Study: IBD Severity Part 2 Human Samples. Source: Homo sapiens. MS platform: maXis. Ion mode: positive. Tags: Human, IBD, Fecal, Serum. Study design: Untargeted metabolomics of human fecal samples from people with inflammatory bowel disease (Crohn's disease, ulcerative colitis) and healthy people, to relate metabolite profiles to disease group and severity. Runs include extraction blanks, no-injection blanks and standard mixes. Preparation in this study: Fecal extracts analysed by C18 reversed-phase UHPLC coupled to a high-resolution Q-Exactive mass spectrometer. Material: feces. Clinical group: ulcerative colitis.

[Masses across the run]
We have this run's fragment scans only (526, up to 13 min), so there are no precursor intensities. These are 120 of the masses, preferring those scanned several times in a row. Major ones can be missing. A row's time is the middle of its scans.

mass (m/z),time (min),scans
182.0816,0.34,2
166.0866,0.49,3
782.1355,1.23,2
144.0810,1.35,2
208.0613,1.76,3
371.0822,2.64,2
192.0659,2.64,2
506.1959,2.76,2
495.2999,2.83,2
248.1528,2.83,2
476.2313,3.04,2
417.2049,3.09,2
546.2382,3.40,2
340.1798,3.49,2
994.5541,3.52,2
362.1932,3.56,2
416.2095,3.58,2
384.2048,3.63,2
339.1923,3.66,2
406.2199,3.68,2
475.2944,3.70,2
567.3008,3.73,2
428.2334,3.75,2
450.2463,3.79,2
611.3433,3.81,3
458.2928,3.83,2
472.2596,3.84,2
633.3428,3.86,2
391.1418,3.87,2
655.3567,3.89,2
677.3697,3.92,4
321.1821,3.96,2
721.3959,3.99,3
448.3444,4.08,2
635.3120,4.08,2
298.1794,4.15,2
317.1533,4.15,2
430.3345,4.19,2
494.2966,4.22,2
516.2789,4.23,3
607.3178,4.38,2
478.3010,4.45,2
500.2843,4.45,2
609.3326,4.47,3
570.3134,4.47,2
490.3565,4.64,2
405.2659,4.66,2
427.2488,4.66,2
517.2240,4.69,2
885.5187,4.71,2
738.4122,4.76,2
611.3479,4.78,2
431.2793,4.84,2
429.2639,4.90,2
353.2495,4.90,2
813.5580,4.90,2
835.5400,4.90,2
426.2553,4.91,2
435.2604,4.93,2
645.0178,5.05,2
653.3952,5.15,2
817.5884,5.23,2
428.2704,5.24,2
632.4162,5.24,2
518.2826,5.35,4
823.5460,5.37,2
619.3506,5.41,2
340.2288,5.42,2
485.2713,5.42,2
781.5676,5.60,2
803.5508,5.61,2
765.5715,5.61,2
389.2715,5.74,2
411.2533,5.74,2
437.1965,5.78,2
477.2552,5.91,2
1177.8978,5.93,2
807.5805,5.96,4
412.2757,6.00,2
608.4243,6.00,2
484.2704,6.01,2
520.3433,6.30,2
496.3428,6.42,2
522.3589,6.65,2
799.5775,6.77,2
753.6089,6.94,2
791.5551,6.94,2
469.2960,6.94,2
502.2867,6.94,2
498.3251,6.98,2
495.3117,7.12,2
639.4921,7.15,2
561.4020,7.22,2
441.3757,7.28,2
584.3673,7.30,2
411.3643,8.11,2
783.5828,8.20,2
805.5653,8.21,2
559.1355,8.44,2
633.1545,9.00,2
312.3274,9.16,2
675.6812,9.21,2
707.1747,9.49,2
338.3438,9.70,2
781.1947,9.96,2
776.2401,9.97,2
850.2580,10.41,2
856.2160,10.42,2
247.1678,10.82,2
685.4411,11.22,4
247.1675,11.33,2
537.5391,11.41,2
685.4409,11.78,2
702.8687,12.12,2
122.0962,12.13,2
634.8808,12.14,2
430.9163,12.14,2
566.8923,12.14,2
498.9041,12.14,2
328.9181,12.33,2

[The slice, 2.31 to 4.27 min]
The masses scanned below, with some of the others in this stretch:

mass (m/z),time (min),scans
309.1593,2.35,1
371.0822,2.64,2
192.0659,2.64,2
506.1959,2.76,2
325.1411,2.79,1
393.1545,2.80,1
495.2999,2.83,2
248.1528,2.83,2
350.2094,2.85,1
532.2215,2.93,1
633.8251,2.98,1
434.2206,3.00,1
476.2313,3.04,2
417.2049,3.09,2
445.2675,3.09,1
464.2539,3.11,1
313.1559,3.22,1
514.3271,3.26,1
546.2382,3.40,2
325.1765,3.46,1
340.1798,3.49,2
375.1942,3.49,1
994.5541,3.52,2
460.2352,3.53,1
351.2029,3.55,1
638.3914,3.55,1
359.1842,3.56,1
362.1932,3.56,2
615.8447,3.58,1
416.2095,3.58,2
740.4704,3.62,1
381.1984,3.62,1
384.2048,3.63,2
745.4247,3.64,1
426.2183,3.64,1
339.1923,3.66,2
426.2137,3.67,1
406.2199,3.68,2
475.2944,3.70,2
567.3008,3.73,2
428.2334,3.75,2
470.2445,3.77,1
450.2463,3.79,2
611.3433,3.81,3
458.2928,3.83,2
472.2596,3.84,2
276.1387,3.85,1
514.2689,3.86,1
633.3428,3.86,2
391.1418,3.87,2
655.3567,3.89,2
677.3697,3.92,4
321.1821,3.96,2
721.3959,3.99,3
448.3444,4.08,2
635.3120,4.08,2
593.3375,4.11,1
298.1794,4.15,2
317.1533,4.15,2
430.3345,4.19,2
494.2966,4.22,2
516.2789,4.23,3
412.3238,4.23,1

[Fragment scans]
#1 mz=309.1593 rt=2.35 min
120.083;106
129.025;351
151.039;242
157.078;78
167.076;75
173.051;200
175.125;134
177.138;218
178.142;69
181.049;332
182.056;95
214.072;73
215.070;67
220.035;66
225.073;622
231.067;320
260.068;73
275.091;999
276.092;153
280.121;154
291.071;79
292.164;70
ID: No annotation.

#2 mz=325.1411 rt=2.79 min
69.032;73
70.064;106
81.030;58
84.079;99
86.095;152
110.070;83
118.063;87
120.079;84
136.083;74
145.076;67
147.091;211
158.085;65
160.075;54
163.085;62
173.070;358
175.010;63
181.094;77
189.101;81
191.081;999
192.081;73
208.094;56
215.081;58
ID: Tentatively Quinoxalinedione + 2Methyl +, Cc1cc2[nH]c(=O)c(=O)n(CC(O)C(O)C(O)CO)c2cc1C or a related isomer (C15H20N2O6, [M+H]+). Estimated probability 0.56.
Chance of each structure for C15H20N2O6 [M+H]+:
- 0.19 Quinoxalinedione + 2Methyl +, Cc1cc2[nH]c(=O)c(=O)n(CC(O)C(O)C(O)CO)c2cc1C
- 0.11 Cc1cc2[nH]c(=O)c(=O)n(C(O)C(O)C(O)CCO)c2cc1C (in silico)
- 0.70 something else

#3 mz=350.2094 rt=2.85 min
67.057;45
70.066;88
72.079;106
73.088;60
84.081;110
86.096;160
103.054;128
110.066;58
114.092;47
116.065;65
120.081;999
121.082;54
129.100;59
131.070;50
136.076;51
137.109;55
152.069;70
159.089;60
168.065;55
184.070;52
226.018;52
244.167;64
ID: C18H28N3O4+; most likely C18H27N3O4 as [M+H]+. No structure assigned. Estimated probability 0.91.
Chance of each structure for C18H27N3O4 [M+H]+:
- 0.14 Phe-Leu-Ala, CC(C)CC(NC(=O)C(N)Cc1ccccc1)C(=O)NC(C)C(=O)O
- 0.07 Phe-Ala-Ile, CCC(C)C(NC(=O)C(C)NC(=O)C(N)Cc1ccccc1)C(=O)O
- 0.06 Phe-Ile-Ala, CCC(C)C(NC(=O)C(N)Cc1ccccc1)C(=O)NC(C)C(=O)O
- 0.73 something else

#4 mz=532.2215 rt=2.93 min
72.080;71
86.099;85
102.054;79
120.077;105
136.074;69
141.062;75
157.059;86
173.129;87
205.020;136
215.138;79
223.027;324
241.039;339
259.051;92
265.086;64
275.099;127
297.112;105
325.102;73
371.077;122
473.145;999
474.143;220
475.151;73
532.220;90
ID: Low-mass fragments fit 157.059 C6H9N2O3+, 102.054 C4H8NO2+, 72.080 C4H10N+.

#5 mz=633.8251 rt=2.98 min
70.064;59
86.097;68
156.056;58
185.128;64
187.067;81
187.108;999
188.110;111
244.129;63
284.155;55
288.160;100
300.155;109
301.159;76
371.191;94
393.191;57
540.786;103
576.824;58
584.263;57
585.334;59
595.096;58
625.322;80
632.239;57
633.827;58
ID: Low-mass fragments fit 86.097 C5H12N+, 70.064 C4H8N+.

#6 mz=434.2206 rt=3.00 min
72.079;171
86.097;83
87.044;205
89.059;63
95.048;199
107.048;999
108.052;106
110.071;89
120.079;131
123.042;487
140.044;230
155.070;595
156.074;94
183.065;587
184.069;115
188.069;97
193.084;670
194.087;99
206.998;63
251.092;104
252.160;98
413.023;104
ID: Low-mass fragments fit 155.070 C8H11O3+, 140.044 C5H6N3O2+, 120.079 C8H10N+, 87.044 C4H7O2+, 72.079 C4H10N+.

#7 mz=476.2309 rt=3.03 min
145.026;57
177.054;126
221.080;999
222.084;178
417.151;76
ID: Ion formula probably C25H34NO8+. Estimated probability 0.62.

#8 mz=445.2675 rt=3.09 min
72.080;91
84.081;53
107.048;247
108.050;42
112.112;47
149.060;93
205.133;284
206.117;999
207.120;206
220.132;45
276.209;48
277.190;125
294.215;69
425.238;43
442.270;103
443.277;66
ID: Low-mass fragments fit 84.081 C5H10N+, 72.080 C4H10N+.

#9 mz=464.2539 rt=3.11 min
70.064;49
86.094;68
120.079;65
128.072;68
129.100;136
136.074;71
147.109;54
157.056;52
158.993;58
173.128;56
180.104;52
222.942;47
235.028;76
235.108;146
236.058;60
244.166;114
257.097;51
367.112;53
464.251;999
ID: Composition C25H35N3NaO4+; not identified further. This ion alone may not settle the call.

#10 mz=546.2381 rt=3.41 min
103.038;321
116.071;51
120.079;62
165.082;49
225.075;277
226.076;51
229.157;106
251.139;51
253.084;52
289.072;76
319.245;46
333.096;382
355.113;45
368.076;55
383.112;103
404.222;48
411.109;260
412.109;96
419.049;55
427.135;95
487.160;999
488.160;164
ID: Neutral losses: C3H9N to 487.160. Low-mass fragments fit 116.071 C5H10NO2+, 103.038 C4H7O3+.

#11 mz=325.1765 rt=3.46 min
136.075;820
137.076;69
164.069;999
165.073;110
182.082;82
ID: Ion formula probably C16H25N2O5+. This spectrum alone may not be enough to confirm it. Estimated probability 0.57.

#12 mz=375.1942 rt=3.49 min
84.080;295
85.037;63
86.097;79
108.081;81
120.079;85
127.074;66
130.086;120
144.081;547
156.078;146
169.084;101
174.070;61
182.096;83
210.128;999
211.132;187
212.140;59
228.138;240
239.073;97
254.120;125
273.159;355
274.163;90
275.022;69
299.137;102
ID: Low-mass fragments fit 144.081 C10H10N+, 130.086 C6H12NO2+, 120.079 C8H10N+, 84.080 C5H10N+.

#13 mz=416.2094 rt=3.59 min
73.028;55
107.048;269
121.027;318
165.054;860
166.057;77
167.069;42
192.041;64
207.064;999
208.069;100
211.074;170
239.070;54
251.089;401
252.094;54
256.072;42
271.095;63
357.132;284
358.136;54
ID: Neutral losses: C3H9N to 357.132. Ion formula probably C23H30NO6+. Estimated probability 0.55.

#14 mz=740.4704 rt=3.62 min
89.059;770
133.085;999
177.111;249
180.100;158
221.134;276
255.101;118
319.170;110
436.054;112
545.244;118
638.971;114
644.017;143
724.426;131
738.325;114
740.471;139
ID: Tentatively HO-PEG16-OH, OCCOCCOCCOCCOCCOCCOCCOCCOCCOCCOCCOCCOCCOCCOCCOCCO (C32H66O17, [M+NH4]+). Estimated probability 0.56. Class: Organooxygen compounds.
Chance of each structure for C32H66O17 [M+NH4]+:
- 0.56 HO-PEG16-OH, OCCOCCOCCOCCOCCOCCOCCOCCOCCOCCOCCOCCOCCOCCOCCOCCO
- 0.44 something else

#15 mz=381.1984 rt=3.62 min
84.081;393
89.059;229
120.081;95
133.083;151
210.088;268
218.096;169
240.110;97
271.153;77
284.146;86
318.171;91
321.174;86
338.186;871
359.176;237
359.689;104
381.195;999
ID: Neutral losses: HNCO to 338.186. Low-mass fragments fit 120.081 C8H10N+, 89.059 C4H9O2+, 84.081 C5H10N+.

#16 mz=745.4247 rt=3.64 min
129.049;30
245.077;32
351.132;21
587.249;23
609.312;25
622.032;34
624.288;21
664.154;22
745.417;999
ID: Comes out with scan 14, and the two masses fit one molecule, C32H66O17, as [M+NH4]+ there and [M+Na]+ here. That would make the ion C32H66NaO17+.

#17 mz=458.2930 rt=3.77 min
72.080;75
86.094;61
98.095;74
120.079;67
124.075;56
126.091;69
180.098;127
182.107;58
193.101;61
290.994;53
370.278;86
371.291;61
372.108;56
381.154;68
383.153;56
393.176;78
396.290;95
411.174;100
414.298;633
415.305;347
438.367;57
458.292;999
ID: Neutral losses: CO2 to 414.298. Low-mass fragments fit 126.091 C7H12NO+, 98.095 C6H12N+, 72.080 C4H10N+.

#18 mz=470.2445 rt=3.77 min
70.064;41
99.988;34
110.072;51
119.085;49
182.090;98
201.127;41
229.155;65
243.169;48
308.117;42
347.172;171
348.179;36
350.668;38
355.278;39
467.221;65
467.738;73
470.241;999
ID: Low-mass fragments fit 119.085 C9H11+, 70.064 C4H8N+.

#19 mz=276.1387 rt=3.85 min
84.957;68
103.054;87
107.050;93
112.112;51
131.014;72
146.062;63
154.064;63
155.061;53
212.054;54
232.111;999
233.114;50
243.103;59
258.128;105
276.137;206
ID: Low-mass fragments fit 112.112 C7H14N+, 103.054 C8H7+. Formula candidates: C19H18NO+, score 0.85; C11H22N3O3S+, score 0.14. If right, neutral C19H17NO, [M+H]+.

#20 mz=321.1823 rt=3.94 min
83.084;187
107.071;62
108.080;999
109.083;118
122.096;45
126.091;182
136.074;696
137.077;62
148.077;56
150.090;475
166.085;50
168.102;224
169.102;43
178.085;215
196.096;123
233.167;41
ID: C17H25N2O4+; most likely C17H24N2O4 as [M+H]+. No structure assigned. Estimated probability 0.87.

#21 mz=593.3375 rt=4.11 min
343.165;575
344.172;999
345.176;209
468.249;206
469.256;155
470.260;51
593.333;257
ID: C33H45N4O6+; most likely C33H44N4O6 as [M+H]+. No structure assigned. Estimated probability 0.73. Class: Tetrapyrroles and derivatives.
Chance of each structure for C33H44N4O6 [M+H]+:
- 0.16 CCC1=C(C)C(Cc2[nH]c(C=C3N=C(CC4NC(=O)C(C)C4CC)C(C)=C3CCC(=O)O)c(CCC(=O)O)c2C)NC1=O (in silico)
- 0.84 something else

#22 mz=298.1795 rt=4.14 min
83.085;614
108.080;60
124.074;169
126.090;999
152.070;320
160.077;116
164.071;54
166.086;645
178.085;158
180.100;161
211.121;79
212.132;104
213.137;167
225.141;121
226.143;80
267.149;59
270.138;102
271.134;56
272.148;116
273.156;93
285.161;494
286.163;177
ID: Low-mass fragments fit 166.086 C9H12NO2+, 152.070 C8H10NO2+, 108.080 C7H10N+, 83.085 C6H11+.

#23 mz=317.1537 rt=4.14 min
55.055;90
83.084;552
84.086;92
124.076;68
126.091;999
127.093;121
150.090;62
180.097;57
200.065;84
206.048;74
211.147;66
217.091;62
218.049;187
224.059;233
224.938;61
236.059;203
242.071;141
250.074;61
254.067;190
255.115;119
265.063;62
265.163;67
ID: Low-mass fragments fit 124.076 C7H10NO+, 83.084 C6H11+.

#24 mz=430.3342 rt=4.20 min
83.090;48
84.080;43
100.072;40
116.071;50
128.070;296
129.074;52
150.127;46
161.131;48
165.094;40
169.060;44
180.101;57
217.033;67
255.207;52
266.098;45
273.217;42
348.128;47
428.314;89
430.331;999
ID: Ion formula probably C27H44NO3+. Estimated probability 0.82.

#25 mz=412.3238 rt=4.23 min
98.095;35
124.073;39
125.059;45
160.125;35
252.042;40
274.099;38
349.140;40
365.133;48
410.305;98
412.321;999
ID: Ion formula probably C27H42NO2+.

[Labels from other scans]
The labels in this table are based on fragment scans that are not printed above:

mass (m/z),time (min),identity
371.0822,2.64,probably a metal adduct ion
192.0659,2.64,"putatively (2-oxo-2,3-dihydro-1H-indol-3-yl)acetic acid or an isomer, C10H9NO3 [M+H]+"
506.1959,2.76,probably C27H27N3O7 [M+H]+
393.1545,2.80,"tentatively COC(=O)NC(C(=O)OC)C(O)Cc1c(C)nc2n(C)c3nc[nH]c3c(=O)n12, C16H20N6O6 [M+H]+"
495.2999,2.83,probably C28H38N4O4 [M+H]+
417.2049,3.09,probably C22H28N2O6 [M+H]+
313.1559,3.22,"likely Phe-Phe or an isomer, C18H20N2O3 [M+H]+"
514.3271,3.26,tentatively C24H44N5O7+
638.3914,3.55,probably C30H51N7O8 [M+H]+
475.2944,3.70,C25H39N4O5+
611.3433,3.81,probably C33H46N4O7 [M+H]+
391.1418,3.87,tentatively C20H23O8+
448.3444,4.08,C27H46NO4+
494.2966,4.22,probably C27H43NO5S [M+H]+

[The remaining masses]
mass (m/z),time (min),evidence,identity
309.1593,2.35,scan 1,unknown
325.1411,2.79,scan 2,"tentatively Quinoxalinedione + 2Methyl + or an isomer, C15H20N2O6 [M+H]+"
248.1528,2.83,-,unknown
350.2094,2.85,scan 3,probably C18H27N3O4 [M+H]+
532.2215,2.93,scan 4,unknown
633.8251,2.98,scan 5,unknown
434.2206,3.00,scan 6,unknown
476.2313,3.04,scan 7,tentatively C25H34NO8+
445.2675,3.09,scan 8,unknown
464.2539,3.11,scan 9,probably C25H35N3NaO4+
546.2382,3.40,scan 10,unknown
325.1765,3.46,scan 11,tentatively C16H25N2O5+
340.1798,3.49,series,"likely an ethoxylated polymer, in a series with steps of C2H4O"
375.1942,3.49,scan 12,unknown
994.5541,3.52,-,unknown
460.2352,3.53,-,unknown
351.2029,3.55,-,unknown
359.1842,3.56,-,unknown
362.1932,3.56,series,"likely an ethoxylated polymer, in a series with steps of C2H4O"
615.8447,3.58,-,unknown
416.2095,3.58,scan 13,tentatively C23H30NO6+
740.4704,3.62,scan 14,"tentatively HO-PEG16-OH, C32H66O17 [M+NH4]+, usually a lab contaminant"
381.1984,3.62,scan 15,unknown
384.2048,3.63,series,"likely an ethoxylated polymer, in a series with steps of C2H4O"
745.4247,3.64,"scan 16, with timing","probably [M+Na]+ of the molecule that gives 740.4704 (tentatively HO-PEG16-OH), usually a lab contaminant"
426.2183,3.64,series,"likely an ethoxylated polymer, in a series with steps of C2H4O"
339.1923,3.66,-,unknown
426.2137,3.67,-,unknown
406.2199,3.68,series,"likely an ethoxylated polymer, in a series with steps of C2H4O"
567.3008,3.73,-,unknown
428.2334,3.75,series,"likely an ethoxylated polymer, in a series with steps of C2H4O"
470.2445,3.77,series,"likely an ethoxylated polymer, in a series with steps of C2H4O"
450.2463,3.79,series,"likely an ethoxylated polymer, in a series with steps of C2H4O"
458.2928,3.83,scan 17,unknown
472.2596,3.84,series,"likely an ethoxylated polymer, in a series with steps of C2H4O"
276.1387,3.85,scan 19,unknown
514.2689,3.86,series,"likely an ethoxylated polymer, in a series with steps of C2H4O"
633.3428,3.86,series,"likely an ethoxylated polymer, in a series with steps of C2H4O"
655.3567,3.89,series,"likely an ethoxylated polymer, in a series with steps of C2H4O"
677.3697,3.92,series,"likely an ethoxylated polymer, in a series with steps of C2H4O"
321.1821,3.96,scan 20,probably C17H24N2O4 [M+H]+
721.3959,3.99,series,"likely an ethoxylated polymer, in a series with steps of C2H4O"
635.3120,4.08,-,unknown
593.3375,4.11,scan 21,probably C33H44N4O6 [M+H]+
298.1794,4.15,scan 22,unknown
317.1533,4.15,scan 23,unknown
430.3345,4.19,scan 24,tentatively C27H44NO3+
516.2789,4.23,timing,probably [M+Na]+ of the molecule that gives 494.2966 (C27H43NO5S)
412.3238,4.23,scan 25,tentatively C27H42NO2+

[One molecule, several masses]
- At 3.62 min, 2 masses probably come from one molecule, tentatively HO-PEG16-OH (C32H66O17), usually a lab contaminant: 740.4704 [M+NH4]+ and 745.4247 [M+Na]+.
- At 4.22 min, 2 masses probably come from one molecule, C27H43NO5S: 494.2966 [M+H]+ and 516.2789 [M+Na]+.